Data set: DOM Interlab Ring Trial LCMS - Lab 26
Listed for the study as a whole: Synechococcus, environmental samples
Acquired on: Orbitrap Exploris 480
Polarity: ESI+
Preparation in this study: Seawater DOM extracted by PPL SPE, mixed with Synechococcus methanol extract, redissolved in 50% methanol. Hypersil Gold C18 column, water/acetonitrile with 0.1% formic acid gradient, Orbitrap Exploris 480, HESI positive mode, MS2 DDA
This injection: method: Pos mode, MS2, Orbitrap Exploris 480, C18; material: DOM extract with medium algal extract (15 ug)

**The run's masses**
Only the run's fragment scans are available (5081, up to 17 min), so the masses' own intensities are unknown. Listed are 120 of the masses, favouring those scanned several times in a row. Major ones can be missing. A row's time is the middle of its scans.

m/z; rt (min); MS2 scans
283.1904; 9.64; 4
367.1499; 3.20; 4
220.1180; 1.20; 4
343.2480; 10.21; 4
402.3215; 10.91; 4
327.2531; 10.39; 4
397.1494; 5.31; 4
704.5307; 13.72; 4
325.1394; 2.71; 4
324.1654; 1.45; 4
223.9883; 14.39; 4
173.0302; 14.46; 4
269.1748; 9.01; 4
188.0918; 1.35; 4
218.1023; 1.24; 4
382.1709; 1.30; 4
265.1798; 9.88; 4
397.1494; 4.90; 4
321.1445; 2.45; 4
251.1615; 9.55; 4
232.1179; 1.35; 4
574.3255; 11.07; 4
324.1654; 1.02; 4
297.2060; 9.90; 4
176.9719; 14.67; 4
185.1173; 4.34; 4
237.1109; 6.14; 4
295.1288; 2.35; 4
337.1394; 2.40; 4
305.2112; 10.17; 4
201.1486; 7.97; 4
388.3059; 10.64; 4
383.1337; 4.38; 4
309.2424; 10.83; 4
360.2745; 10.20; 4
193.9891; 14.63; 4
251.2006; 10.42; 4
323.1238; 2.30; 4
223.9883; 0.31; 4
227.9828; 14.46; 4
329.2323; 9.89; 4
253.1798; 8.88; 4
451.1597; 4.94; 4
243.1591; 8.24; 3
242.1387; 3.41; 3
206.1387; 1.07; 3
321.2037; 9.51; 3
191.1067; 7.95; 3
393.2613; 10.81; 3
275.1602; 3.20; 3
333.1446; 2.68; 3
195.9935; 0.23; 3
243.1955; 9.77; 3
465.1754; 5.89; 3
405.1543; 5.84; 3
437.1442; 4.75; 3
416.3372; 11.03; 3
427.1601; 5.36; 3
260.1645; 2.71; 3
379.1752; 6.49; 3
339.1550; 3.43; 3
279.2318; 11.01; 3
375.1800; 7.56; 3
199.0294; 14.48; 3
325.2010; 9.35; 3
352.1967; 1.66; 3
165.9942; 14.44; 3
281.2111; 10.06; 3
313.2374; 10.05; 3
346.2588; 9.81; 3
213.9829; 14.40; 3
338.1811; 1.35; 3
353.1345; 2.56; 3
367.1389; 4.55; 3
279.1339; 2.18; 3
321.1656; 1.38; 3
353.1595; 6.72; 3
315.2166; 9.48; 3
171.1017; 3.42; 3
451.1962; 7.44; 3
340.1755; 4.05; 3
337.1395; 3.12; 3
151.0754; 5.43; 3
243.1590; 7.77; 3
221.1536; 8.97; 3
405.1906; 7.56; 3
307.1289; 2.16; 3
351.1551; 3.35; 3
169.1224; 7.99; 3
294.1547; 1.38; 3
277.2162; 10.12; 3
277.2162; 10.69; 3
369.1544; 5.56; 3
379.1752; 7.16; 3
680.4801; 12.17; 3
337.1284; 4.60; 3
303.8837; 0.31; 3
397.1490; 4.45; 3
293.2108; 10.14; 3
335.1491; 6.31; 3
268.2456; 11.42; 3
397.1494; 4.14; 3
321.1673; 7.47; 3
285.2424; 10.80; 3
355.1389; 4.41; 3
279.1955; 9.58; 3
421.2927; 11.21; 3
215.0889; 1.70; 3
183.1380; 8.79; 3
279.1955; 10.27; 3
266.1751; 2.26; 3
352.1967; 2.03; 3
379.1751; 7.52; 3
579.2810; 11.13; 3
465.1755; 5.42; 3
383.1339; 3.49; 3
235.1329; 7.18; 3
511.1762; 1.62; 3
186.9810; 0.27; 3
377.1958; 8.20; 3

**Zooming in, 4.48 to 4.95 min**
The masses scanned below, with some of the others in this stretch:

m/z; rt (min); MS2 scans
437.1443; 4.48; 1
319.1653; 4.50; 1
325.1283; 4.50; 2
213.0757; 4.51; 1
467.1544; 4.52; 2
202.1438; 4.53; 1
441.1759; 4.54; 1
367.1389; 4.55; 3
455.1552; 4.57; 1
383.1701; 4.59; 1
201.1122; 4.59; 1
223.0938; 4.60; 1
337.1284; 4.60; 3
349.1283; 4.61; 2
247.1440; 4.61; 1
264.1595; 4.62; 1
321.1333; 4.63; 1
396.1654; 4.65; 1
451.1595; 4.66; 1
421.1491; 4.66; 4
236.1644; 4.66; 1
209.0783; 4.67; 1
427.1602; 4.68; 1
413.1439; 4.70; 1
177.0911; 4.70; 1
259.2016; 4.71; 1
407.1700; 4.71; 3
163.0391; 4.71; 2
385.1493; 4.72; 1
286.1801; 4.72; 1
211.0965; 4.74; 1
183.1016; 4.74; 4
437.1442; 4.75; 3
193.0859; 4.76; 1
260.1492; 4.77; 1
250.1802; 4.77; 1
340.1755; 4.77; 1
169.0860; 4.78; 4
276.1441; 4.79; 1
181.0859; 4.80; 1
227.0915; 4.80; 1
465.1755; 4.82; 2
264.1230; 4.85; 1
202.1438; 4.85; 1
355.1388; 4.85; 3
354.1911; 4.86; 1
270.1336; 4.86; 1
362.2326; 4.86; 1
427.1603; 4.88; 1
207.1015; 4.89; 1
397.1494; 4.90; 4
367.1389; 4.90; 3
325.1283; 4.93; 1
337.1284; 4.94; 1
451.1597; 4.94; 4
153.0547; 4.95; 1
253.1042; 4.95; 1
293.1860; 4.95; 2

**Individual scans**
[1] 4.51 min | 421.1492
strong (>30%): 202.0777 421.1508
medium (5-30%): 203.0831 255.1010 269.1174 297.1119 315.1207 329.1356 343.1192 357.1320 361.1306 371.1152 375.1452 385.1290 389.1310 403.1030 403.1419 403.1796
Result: Likely formula C21H24O9 ([M+H]+, ion C21H25O9+).

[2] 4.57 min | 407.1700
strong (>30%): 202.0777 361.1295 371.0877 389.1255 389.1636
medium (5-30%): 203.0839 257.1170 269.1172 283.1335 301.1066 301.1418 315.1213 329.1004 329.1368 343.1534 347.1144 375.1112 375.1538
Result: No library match. No confident formula. Precursor loses CH2O2 + H2O to 343.1534.

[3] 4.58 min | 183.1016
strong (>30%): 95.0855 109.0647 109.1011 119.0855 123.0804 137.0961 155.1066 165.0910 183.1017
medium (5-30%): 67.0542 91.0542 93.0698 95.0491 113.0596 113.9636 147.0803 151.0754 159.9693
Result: Composition C10H15O3+; not identified further.
Annotated peaks:
- 183.1017 C10H15O3+ (precursor)
- 165.0910 C10H13O2+ (H2O lost)
- 155.1066 C9H15O2+ (CO lost)
- 151.0754 C9H11O2+ (CH4O lost)
- 147.0803 C10H11O+ (2 H2O lost)
- 137.0961 C9H13O+ (CH2O2 lost)
- 123.0804 C8H11O+ (C2H4O2 lost)
- 119.0855 C9H11+ (CH2O2 + H2O lost)
- 113.0596 C6H9O2+ (C4H6O lost)
- 109.1011 C8H13+ (C2H2O3 lost)
- 109.0647 C7H9O+ (C3H6O2 lost)
- 95.0855 C7H11+ (C3H4O3 lost)
- 95.0491 C6H7O+ (C4H8O2 lost)
- 93.0698 C7H9+ (C3H6O3 lost)
- 91.0542 C7H7+ (C3H8O3 lost)
- 67.0542 C5H7+

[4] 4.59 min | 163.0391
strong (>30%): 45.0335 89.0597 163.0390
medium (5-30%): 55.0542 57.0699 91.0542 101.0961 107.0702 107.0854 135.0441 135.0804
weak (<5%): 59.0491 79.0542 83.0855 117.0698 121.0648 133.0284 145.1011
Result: Ion formula probably C9H7O3+.

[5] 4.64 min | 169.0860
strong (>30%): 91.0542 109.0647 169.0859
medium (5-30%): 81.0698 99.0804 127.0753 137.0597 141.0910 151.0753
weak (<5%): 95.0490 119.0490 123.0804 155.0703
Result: Composition C9H13O3+; not identified further.
Annotated peaks:
- 169.0859 C9H13O3+ (precursor)
- 151.0753 C9H11O2+ (H2O lost)
- 141.0910 C8H13O2+ (CO lost)
- 137.0597 C8H9O2+ (CH4O lost)
- 127.0753 C7H11O2+ (C2H2O lost)
- 109.0647 C7H9O+ (C2H4O2 lost)
- 99.0804 C6H11O+ (C3H2O2 lost)
- 95.0490 C6H7O+ (C3H6O2 lost)
- 91.0542 C7H7+ (C2H6O3 lost)
- 81.0698 C6H9+ (C3H4O3 lost)

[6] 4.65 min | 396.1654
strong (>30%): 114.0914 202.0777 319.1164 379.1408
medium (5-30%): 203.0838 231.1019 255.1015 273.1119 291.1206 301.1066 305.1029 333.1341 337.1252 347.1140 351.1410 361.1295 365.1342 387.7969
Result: Composition C19H26NO8+; not identified further.
Annotated peaks:
- 333.1341 C18H21O6+ (CH5NO2 lost)
- 305.1029 C16H17O6+ (C3H9NO2 lost)
- 301.1066 C17H17O5+
- 273.1119 C16H17O4+
- 255.1015 C16H15O3+
- 231.1019 C14H15O3+

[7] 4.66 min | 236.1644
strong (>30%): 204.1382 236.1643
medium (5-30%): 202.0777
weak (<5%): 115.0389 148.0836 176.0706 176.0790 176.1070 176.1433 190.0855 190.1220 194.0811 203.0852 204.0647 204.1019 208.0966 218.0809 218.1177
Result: Likely formula C14H21NO2 ([M+H]+, ion C14H22NO2+).
Annotated peaks:
- 236.1643 C14H22NO2+ (precursor)
- 204.1382 C13H18NO+ (CH4O lost)
- 176.1433 C12H18N+ (C2H4O2 lost)
- 176.1070 C11H14NO+ (C3H8O lost)

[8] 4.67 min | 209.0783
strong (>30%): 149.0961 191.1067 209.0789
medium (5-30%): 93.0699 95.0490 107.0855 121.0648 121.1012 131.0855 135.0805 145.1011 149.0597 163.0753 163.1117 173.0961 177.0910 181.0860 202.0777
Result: Ion formula probably C9H14NaO4+.

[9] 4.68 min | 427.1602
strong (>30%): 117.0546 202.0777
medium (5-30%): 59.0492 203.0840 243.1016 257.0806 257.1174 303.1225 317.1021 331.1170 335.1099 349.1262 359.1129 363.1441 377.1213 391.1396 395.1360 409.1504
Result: Composition C20H27O10+; not identified further.
Annotated peaks:
- 409.1504 C20H25O9+ (H2O lost)
- 391.1396 C20H23O8+ (2 H2O lost)
- 363.1441 C19H23O7+ (CH2O2 + H2O lost)
- 359.1129 C19H19O7+
- 331.1170 C18H19O6+
- 317.1021 C17H17O6+
- 303.1225 C17H19O5+
- 257.1174 C16H17O3+
- 243.1016 C15H15O3+
- 117.0546 C5H9O3+
- 59.0492 C3H7O+

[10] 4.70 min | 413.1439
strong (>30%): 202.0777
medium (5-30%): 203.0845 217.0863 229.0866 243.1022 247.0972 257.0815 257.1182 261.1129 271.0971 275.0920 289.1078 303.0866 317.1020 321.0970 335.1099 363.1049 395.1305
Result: Likely formula C19H24O10 ([M+H]+, ion C19H25O10+).
Annotated peaks:
- 321.0970 C16H17O7+ (C3H8O3 lost)
- 317.1020 C17H17O6+
- 303.0866 C16H15O6+
- 289.1078 C16H17O5+
- 275.0920 C15H15O5+
- 271.0971 C16H15O4+
- 261.1129 C15H17O4+
- 257.1182 C16H17O3+
- 247.0972 C14H15O4+
- 243.1022 C15H15O3+
- 229.0866 C14H13O3+
- 217.0863 C13H13O3+

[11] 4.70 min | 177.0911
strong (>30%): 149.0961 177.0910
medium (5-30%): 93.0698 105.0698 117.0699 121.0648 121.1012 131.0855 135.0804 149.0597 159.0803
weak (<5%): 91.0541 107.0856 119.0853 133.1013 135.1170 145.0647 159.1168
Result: Composition C11H13O2+; not identified further.
Annotated peaks:
- 177.0910 C11H13O2+ (precursor)
- 159.0803 C11H11O+ (H2O lost)
- 149.0961 C10H13O+ (CO lost)
- 149.0597 C9H9O2+ (C2H4 lost)
- 145.0647 C10H9O+ (CH4O lost)
- 135.0804 C9H11O+ (C2H2O lost)
- 133.1013 C10H13+ (CO2 lost)
- 131.0855 C10H11+ (CH2O2 lost)
- 121.1012 C9H13+ (C2O2 lost)
- 121.0648 C8H9O+ (C3H4O lost)
- 119.0853 C9H11+ (C2H2O2 lost)
- 117.0699 C9H9+ (C2H4O2 lost)
- 107.0856 C8H11+ (C3H2O2 lost)
- 105.0698 C8H9+ (C3H4O2 lost)
- 93.0698 C7H9+ (C4H4O2 lost)
- 91.0541 C7H7+ (C4H6O2 lost)

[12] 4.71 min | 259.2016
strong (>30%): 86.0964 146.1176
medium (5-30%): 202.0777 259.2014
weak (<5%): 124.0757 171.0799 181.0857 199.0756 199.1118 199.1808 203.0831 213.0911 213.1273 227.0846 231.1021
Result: [M+H]+ of C13H26N2O3; a weak lead is Leu-leu-ome, COC(=O)C(CC(C)C)NC(=O)C(N)CC(C)C or something close to it. Class: Carboxylic acids and derivatives. A better scan would help confirm this.
Annotated peaks:
- 259.2014 C13H27N2O3+ (precursor)
- 146.1176 C7H16NO2+
- 86.0964 C5H12N+

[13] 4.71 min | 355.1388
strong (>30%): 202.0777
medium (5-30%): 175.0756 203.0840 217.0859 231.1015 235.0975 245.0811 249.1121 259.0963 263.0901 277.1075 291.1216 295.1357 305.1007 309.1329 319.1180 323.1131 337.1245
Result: Likely formula C17H22O8 ([M+H]+, ion C17H23O8+).
Annotated peaks:
- 323.1131 C16H19O7+ (CH4O lost)
- 319.1180 C17H19O6+ (2 H2O lost)
- 309.1329 C16H21O6+ (CH2O2 lost)
- 277.1075 C15H17O5+ (C2H6O3 lost)
- 259.0963 C15H15O4+
- 249.1121 C14H17O4+
- 245.0811 C14H13O4+
- 235.0975 C13H15O4+
- 231.1015 C14H15O3+
- 217.0859 C13H13O3+
- 175.0756 C11H11O2+

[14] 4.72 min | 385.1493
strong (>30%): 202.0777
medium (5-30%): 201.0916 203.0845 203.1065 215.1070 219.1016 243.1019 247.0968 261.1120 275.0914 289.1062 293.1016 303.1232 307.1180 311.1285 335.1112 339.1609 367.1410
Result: Ion formula probably C18H25O9+.
Annotated peaks:
- 307.1180 C16H19O6+ (C2H6O3 lost)
- 303.1232 C17H19O5+
- 293.1016 C15H17O6+ (C3H8O3 lost)
- 289.1062 C16H17O5+
- 275.0914 C15H15O5+
- 261.1120 C15H17O4+
- 247.0968 C14H15O4+
- 243.1019 C15H15O3+
- 219.1016 C13H15O3+
- 215.1070 C14H15O2+
- 203.1065 C13H15O2+
- 201.0916 C13H13O2+

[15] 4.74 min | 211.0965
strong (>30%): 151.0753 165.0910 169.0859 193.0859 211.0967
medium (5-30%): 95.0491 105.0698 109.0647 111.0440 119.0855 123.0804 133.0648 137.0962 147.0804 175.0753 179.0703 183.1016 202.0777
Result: Composition C11H15O4+; not identified further.
Annotated peaks:
- 211.0967 C11H15O4+ (precursor)
- 193.0859 C11H13O3+ (H2O lost)
- 183.1016 C10H15O3+ (CO lost)
- 179.0703 C10H11O3+ (CH4O lost)
- 175.0753 C11H11O2+ (2 H2O lost)
- 169.0859 C9H13O3+ (C2H2O lost)
- 165.0910 C10H13O2+ (CH2O2 lost)
- 151.0753 C9H11O2+ (C2H4O2 lost)
- 147.0804 C10H11O+ (CH2O2 + H2O lost)
- 137.0962 C9H13O+ (C2H2O3 lost)
- 133.0648 C9H9O+ (C2H6O3 lost)
- 123.0804 C8H11O+ (C3H4O3 lost)
- 119.0855 C9H11+ (C2H4O4 lost)
- 111.0440 C6H7O2+
- 109.0647 C7H9O+
- 105.0698 C8H9+
- 95.0491 C6H7O+

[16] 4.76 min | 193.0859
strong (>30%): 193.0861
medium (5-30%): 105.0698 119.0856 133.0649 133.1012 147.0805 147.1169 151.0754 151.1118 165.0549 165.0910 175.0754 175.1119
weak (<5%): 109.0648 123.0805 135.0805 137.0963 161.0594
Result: Composition C11H13O3+; not identified further.
Annotated peaks:
- 193.0861 C11H13O3+ (precursor)
- 175.0754 C11H11O2+ (H2O lost)
- 165.0910 C10H13O2+ (CO lost)
- 165.0549 C9H9O3+ (C2H4 lost)
- 161.0594 C10H9O2+ (CH4O lost)
- 151.0754 C9H11O2+ (C2H2O lost)
- 147.0805 C10H11O+ (CH2O2 lost)
- 137.0963 C9H13O+ (C2O2 lost)
- 135.0805 C9H11O+ (C2H2O2 lost)
- 133.0649 C9H9O+ (C2H4O2 lost)
- 123.0805 C8H11O+ (C3H2O2 lost)
- 119.0856 C9H11+ (C2H2O3 lost)
- 109.0648 C7H9O+ (C4H4O2 lost)
- 105.0698 C8H9+ (C3H4O3 lost)

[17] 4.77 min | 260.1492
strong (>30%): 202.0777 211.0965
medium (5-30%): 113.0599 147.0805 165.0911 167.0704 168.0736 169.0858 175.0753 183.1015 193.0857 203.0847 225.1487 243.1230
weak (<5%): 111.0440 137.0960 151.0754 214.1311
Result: Ion formula probably C12H22NO5+.
Annotated peaks:
- 243.1230 C12H19O5+ (NH3 lost)
- 211.0965 C11H15O4+
- 193.0857 C11H13O3+
- 183.1015 C10H15O3+ (C2H7NO2 lost)
- 175.0753 C11H11O2+
- 169.0858 C9H13O3+ (C3H9NO2 lost)
- 167.0704 C9H11O3+
- 165.0911 C10H13O2+
- 151.0754 C9H11O2+
- 147.0805 C10H11O+
- 137.0960 C9H13O+
- 113.0599 C6H9O2+
- 111.0440 C6H7O2+

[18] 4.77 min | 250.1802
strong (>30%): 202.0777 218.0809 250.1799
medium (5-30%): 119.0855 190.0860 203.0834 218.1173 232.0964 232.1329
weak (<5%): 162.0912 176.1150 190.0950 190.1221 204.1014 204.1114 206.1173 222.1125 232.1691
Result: Composition C15H24NO2+; not identified further. A better scan would help confirm this.

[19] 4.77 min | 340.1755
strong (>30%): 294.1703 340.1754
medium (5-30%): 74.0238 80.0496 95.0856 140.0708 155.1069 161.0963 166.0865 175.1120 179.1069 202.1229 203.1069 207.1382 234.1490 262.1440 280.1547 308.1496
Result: Likely formula C17H25NO6 ([M+H]+, ion C17H26NO6+). Class: Carboxylic acids and derivatives.
Annotated peaks:
- 340.1754 C17H26NO6+ (precursor)
- 308.1496 C16H22NO5+ (CH4O lost)
- 294.1703 C16H24NO4+ (CH2O2 lost)
- 280.1547 C15H22NO4+ (C2H4O2 lost)
- 262.1440 C15H20NO3+ (C2H6O3 lost)
- 234.1490 C14H20NO2+
- 207.1382 C13H19O2+
- 203.1069 C13H15O2+
- 202.1229 C13H16NO+
- 179.1069 C11H15O2+
- 175.1120 C12H15O+
- 166.0865 C9H12NO2+
- 161.0963 C11H13O+
- 155.1069 C9H15O2+
- 140.0708 C7H10NO2+
- 95.0856 C7H11+
- 80.0496 C5H6N+
- 74.0238 C2H4NO2+

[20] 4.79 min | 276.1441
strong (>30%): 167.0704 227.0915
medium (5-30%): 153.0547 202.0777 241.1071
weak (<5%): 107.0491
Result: Composition C12H22NO6+; not identified further.
Annotated peaks:
- 241.1071 C12H17O5+ (H2O + NH3 lost)
- 227.0915 C11H15O5+
- 167.0704 C9H11O3+
- 107.0491 C7H7O+

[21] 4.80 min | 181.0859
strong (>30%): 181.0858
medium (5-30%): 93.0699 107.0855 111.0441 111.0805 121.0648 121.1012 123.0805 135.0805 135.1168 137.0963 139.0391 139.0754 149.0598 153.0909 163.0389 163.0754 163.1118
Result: Likely formula C10H12O3 ([M+H]+, ion C10H13O3+).
Chance of each structure for C10H12O3 [M+H]+:
- 10% COc1ccc(CCC(=O)O)cc1
- 90% not listed
Annotated peaks:
- 181.0858 C10H13O3+ (precursor)
- 163.0754 C10H11O2+ (H2O lost)
- 153.0909 C9H13O2+ (CO lost)
- 149.0598 C9H9O2+ (CH4O lost)
- 139.0754 C8H11O2+ (C2H2O lost)
- 139.0391 C7H7O3+ (C3H6 lost)
- 137.0963 C9H13O+ (CO2 lost)
- 135.0805 C9H11O+ (CH2O2 lost)
- 123.0805 C8H11O+ (C2H2O2 lost)
- 121.0648 C8H9O+ (C2H4O2 lost)
- 111.0805 C7H11O+ (C3H2O2 lost)
- 111.0441 C6H7O2+ (C4H6O lost)
- 107.0855 C8H11+ (C2H2O3 lost)
- 93.0699 C7H9+ (C3H4O3 lost)

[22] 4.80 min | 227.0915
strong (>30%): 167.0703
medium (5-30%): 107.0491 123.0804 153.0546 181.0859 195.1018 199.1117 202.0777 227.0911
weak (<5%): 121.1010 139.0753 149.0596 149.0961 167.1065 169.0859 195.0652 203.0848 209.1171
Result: Composition C11H15O5+; not identified further.
Annotated peaks:
- 227.0911 C11H15O5+ (precursor)
- 195.0652 C10H11O4+ (CH4O lost)
- 181.0859 C10H13O3+ (CH2O2 lost)
- 169.0859 C9H13O3+ (C2H2O2 lost)
- 167.0703 C9H11O3+ (C2H4O2 lost)
- 153.0546 C8H9O3+ (C3H6O2 lost)
- 149.0961 C10H13O+ (CH2O4 lost)
- 149.0596 C9H9O2+ (C2H6O3 lost)
- 139.0753 C8H11O2+ (C3H4O3 lost)
- 123.0804 C8H11O+
- 121.1010 C9H13+
- 107.0491 C7H7O+

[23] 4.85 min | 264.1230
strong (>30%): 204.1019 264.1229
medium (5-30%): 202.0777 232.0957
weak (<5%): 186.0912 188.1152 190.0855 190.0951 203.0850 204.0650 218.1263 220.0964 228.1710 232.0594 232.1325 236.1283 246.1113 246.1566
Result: Composition C14H18NO4+; not identified further.
Annotated peaks:
- 264.1229 C14H18NO4+ (precursor)
- 204.1019 C12H14NO2+ (C2H4O2 lost)

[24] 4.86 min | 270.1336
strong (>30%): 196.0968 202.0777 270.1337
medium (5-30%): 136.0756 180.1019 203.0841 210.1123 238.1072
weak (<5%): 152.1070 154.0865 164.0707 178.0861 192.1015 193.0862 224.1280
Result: Likely formula C13H19NO5 ([M+H]+, ion C13H20NO5+).
Annotated peaks:
- 270.1337 C13H20NO5+ (precursor)
- 238.1072 C12H16NO4+ (CH4O lost)
- 210.1123 C11H16NO3+ (C2H4O2 lost)
- 196.0968 C10H14NO3+ (C3H6O2 lost)
- 180.1019 C10H14NO2+ (C3H6O3 lost)
- 136.0756 C8H10NO+

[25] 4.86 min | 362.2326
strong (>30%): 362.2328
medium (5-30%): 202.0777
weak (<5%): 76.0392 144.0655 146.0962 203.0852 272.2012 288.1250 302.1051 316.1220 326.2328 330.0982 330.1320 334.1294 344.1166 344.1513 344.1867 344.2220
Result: Ion formula probably C21H32NO4+. This ion alone may not settle the call.

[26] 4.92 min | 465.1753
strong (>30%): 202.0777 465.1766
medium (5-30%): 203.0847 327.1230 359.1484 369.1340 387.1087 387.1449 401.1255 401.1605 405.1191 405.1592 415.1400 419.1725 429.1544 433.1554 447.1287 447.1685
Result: Ion formula probably C23H29O10+.
Annotated peaks:
- 465.1766 C23H29O10+ (precursor)
- 429.1544 C23H25O8+ (2 H2O lost)
- 415.1400 C22H23O8+
- 405.1191 C20H21O9+ (C3H8O lost)
- 401.1605 C22H25O7+ (CH2O2 + H2O lost)
- 387.1449 C21H23O7+ (C2H6O3 lost)
- 369.1340 C21H21O6+
- 359.1484 C20H23O6+
- 327.1230 C19H19O5+

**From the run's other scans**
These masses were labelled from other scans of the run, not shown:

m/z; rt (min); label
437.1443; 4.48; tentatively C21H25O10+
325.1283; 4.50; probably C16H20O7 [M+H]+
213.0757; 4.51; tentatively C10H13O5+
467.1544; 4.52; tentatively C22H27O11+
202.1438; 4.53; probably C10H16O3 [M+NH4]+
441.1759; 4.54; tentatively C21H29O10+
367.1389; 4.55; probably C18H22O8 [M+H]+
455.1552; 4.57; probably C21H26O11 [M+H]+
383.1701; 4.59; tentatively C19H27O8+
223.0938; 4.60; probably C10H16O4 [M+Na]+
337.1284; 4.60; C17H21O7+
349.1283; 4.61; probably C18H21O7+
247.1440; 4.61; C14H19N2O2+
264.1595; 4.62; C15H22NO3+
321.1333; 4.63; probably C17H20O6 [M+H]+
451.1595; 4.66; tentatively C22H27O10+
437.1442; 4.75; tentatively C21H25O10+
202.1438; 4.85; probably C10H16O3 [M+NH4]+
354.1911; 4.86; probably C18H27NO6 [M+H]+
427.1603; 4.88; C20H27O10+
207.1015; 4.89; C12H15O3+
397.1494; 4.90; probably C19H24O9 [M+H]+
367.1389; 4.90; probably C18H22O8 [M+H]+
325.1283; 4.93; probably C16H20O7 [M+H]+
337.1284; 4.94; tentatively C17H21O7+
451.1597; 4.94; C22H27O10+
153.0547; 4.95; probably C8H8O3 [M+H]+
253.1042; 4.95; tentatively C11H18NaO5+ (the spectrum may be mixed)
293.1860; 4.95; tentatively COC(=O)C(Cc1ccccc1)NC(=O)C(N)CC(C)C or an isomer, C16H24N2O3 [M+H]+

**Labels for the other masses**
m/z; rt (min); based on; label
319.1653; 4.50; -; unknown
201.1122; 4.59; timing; probably [M+H]+ of the molecule that gives 223.0938 (C10H16O4)
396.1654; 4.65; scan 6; C19H26NO8+
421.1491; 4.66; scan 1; probably C21H24O9 [M+H]+
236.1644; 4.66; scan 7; probably C14H21NO2 [M+H]+
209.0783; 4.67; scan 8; tentatively C9H14NaO4+
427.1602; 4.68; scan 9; C20H27O10+
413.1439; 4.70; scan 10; probably C19H24O10 [M+H]+
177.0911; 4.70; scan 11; C11H13O2+
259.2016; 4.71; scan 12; tentatively Leu-leu-ome or an isomer, C13H26N2O3 [M+H]+
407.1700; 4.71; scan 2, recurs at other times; unknown (perhaps background, or a peak's tail)
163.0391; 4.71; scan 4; tentatively C9H7O3+
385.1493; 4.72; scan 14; tentatively C18H25O9+
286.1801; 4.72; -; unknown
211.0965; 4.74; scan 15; C11H15O4+
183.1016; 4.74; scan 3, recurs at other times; C10H15O3+ (perhaps background, or a peak's tail)
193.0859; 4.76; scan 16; C11H13O3+
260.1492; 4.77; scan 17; tentatively C12H22NO5+
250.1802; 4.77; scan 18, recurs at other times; probably C15H24NO2+ (perhaps background, or a peak's tail)
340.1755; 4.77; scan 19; probably C17H25NO6 [M+H]+
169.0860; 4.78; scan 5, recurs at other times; C9H13O3+ (perhaps background, or a peak's tail)
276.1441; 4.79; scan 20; C12H22NO6+
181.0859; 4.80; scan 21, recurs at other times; probably C10H12O3 [M+H]+ (perhaps background, or a peak's tail)
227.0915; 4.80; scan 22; C11H15O5+
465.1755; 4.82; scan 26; tentatively C23H29O10+
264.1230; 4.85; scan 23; C14H18NO4+
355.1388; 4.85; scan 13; probably C17H22O8 [M+H]+
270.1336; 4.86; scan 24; probably C13H19NO5 [M+H]+
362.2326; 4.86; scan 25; tentatively C21H32NO4+

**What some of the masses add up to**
- At 4.60 min, 2 masses probably come from one molecule, C10H16O4: 223.0938 [M+Na]+ and 201.1122 [M+H]+.